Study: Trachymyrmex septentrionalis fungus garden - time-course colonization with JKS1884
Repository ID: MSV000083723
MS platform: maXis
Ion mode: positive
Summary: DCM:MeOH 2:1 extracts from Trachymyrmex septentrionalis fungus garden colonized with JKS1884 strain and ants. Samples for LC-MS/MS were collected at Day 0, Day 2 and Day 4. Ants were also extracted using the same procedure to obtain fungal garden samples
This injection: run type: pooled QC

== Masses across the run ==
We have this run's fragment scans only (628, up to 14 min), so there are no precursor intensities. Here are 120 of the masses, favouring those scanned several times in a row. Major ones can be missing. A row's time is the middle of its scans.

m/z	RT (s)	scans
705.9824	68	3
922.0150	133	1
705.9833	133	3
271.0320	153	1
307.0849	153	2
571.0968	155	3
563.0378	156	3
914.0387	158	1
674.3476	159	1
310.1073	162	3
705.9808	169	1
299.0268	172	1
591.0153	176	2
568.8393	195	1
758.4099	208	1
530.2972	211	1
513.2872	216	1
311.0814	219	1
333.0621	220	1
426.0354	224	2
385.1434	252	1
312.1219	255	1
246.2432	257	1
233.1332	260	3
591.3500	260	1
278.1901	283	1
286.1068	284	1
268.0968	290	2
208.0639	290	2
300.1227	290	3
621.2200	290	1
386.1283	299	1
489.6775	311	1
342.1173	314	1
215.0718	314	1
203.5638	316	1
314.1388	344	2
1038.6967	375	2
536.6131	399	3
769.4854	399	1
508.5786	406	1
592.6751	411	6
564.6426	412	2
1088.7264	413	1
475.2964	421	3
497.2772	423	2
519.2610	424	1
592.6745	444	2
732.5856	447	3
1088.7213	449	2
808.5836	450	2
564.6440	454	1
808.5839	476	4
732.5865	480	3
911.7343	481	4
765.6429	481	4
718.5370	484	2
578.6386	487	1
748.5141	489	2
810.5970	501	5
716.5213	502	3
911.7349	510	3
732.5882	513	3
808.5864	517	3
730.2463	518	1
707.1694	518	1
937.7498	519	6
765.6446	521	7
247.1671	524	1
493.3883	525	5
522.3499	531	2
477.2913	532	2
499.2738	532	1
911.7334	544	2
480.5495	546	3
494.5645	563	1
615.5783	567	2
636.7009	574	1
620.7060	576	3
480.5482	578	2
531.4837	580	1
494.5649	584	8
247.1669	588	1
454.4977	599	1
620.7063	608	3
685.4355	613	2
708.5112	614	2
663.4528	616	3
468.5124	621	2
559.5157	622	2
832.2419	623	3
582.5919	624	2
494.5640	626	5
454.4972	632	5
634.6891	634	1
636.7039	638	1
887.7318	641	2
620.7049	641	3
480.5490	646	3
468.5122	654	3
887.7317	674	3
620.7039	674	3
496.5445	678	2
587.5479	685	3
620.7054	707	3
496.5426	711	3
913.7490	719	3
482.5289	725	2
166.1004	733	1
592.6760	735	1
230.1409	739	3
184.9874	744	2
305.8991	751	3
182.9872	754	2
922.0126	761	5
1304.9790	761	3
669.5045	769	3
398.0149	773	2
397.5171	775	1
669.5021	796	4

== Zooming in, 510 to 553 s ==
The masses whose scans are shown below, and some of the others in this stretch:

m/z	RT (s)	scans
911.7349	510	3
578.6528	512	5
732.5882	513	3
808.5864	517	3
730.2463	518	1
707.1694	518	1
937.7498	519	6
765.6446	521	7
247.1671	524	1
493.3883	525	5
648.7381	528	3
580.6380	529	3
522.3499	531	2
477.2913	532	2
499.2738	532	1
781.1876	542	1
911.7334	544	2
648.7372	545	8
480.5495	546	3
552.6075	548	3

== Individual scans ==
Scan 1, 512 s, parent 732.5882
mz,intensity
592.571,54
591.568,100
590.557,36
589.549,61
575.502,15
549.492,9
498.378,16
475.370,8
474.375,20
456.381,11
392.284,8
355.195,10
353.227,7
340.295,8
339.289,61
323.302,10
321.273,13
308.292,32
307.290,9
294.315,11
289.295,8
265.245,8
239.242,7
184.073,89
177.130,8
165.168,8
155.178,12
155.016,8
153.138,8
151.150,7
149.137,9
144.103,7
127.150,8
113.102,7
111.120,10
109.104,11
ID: Tentative composition C41H83NO7P+.
Annotated peaks:
- m/z 144.103 C7H14NO2+
- m/z 184.073 C5H15NO4P+
- m/z 392.284 C23H38NO4+
- m/z 474.375 C26H53NO4P+
- m/z 549.492 C35H65O4+
- m/z 592.571 C38H74NO3+

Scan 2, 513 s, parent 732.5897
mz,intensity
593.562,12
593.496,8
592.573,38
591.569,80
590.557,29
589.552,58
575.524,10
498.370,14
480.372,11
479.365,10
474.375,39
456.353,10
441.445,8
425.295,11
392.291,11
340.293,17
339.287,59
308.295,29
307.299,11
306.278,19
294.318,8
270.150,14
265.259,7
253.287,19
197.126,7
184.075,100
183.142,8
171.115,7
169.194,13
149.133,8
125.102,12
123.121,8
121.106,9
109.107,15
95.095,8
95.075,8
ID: Tentative composition C41H83NO7P+.
Annotated peaks:
- m/z 149.133 C11H17+
- m/z 270.150 C17H20NO2+
- m/z 294.318 C20H40N+
- m/z 308.295 C20H38NO+
- m/z 392.291 C24H40O4+•
- m/z 474.375 C26H53NO4P+
- m/z 593.496 C33H70O6P+

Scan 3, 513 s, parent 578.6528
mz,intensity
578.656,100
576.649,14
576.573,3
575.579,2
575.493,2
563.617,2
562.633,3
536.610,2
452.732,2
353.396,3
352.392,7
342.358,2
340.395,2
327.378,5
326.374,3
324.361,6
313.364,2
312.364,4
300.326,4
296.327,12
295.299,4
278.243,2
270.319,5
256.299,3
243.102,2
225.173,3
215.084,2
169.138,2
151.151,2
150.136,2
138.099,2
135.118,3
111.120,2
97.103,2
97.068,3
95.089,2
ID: Losses from the precursor: C3H6 to 536.610. Low-mass fragments fit 135.118 C10H15+.

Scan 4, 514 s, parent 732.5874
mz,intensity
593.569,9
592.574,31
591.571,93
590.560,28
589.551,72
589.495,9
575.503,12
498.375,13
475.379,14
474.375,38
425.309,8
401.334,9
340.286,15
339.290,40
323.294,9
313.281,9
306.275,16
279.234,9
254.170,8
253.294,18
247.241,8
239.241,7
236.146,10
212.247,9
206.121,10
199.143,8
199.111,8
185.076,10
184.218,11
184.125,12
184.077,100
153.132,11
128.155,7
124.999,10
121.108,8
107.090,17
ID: Tentative composition C41H83NO7P+.
Annotated peaks:
- m/z 184.077 C12H10NO+
- m/z 199.111 C7H20O4P+
- m/z 236.146 C17H18N+
- m/z 279.234 C18H31O2+
- m/z 323.294 C21H39O2+
- m/z 339.290 C21H39O3+
- m/z 340.286 C20H38NO3+
- m/z 474.375 C26H53NO4P+
- m/z 591.571 C39H75O3+

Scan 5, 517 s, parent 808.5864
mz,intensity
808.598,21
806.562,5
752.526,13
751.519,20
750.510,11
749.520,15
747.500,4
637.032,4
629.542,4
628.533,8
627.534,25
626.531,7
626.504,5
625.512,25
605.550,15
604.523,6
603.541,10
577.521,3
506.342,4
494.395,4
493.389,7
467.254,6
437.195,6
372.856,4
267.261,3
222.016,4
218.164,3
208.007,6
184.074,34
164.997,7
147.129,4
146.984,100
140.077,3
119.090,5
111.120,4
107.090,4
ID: Probably PC 38:5, C46H82NO8P, as [M+H]+.
Annotated peaks:
- m/z 146.984 C4H4O4P+
- m/z 164.997 C4H6O5P+
- m/z 184.074 C5H15NO4P+
- m/z 222.016 C6H9NO6P+
- m/z 493.389 C30H53O5+
- m/z 605.550 C39H73O4+
- m/z 628.533 C40H70NO4+
- m/z 749.520 C43H74O8P+ (C3H9N lost)
- m/z 750.510 C42H73NO8P+ (C4H10 lost)
- m/z 751.519 C42H74NO8P+•
- m/z 752.526 C42H75NO8P+ (C4H8 lost)
- m/z 808.598 C46H83NO8P+ precursor

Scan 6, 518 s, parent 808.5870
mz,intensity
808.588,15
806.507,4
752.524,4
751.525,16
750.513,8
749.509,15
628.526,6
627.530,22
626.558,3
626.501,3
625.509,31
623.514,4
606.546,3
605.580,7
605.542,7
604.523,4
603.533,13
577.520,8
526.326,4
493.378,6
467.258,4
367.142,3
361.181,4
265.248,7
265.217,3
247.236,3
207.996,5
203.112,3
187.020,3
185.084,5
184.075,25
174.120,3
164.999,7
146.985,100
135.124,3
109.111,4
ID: Tentative composition C46H83NO8P+.
Annotated peaks:
- m/z 146.985 C4H4O4P+
- m/z 184.075 C5H15NO4P+
- m/z 467.258 C25H40O6P+
- m/z 577.520 C37H69O4+
- m/z 750.513 C42H73NO8P+ (C4H10 lost)
- m/z 752.524 C42H75NO8P+ (C4H8 lost)
- m/z 808.588 C46H83NO8P+ precursor

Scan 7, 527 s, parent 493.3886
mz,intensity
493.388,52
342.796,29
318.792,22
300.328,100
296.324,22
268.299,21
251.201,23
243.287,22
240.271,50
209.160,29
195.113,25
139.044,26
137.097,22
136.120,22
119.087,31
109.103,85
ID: Low-mass fragments fit 137.097 C9H13O+, 119.087 C9H11+, 109.103 C8H13+.

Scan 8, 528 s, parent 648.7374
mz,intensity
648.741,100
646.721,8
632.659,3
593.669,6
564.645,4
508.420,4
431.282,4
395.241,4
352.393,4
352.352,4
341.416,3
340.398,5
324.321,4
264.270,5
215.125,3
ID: Tentative composition C45H94N+.

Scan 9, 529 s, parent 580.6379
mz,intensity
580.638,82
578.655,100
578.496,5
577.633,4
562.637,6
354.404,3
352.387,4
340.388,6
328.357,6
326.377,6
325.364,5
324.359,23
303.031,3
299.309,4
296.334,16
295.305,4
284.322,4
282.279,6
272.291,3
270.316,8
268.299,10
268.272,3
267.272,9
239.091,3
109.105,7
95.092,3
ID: Tentative composition C39H82NO+.

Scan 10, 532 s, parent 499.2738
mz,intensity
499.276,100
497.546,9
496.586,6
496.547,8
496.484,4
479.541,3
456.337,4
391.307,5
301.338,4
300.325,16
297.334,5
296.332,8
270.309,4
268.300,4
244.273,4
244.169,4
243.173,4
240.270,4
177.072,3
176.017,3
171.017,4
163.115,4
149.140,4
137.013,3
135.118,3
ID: Low-mass fragments fit 149.140 C5H17N4O+, 135.118 C10H15+.

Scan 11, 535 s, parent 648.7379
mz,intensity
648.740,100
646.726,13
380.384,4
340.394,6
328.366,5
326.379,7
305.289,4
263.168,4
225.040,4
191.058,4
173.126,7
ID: Tentative composition C45H94N+.

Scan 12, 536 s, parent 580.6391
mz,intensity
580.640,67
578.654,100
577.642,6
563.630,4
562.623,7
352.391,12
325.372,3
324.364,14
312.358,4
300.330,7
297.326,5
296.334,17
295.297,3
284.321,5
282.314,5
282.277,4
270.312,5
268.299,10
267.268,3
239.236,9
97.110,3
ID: Tentative composition C39H82NO+. A better scan would help confirm this.

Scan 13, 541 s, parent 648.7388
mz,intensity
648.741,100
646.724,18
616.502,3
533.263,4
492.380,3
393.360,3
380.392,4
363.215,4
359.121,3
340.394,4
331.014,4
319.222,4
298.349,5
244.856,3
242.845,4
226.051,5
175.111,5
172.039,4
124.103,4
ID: Tentative composition C45H94N+. A better scan would help confirm this.

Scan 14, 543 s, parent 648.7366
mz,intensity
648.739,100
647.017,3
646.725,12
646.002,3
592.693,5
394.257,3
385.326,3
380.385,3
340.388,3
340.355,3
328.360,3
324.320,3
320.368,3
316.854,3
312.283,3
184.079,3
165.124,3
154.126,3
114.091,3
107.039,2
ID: Tentative composition C45H94N+.

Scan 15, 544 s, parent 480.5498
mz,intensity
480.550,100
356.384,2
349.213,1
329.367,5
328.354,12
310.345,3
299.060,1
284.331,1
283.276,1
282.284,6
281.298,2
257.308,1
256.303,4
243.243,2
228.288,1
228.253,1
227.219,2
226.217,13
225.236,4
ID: Tentative composition C33H70N+. A better scan would help confirm this.

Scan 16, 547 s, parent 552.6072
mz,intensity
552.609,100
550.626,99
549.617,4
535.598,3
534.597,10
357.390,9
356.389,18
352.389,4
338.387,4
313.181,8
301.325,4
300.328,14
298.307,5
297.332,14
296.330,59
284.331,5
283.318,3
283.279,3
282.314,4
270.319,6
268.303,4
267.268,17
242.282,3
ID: Tentative composition C37H78NO+.

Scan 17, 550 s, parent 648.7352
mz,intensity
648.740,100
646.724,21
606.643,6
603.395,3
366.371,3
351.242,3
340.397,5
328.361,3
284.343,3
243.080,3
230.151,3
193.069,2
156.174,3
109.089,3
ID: Tentative composition C45H94N+.

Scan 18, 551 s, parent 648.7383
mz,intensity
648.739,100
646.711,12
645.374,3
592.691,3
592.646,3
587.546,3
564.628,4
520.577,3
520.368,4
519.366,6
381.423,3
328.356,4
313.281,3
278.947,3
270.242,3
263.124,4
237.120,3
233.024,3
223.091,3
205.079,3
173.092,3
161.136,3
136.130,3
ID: Tentative composition C45H94N+. A better scan would help confirm this.

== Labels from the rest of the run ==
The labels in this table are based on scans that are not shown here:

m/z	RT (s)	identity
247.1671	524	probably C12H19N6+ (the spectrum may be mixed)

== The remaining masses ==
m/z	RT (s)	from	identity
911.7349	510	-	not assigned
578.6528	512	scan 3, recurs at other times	not assigned (perhaps background, or a peak's tail)
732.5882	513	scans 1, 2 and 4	tentatively C41H83NO7P+
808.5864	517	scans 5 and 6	likely PC 38:5, C46H82NO8P [M+H]+
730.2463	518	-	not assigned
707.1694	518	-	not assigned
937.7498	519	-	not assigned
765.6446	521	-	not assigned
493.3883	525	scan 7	not assigned
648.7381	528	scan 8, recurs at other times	tentatively C45H94N+ (perhaps background, or a peak's tail)
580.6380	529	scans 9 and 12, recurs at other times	tentatively C39H82NO+ (perhaps background, or a peak's tail)
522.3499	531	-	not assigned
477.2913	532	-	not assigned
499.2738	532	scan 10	not assigned
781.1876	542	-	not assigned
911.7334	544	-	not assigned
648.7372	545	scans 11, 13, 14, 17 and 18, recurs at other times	tentatively C45H94N+ (perhaps background, or a peak's tail)
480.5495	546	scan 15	tentatively C33H70N+
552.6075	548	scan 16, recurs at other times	tentatively C37H78NO+ (perhaps background, or a peak's tail)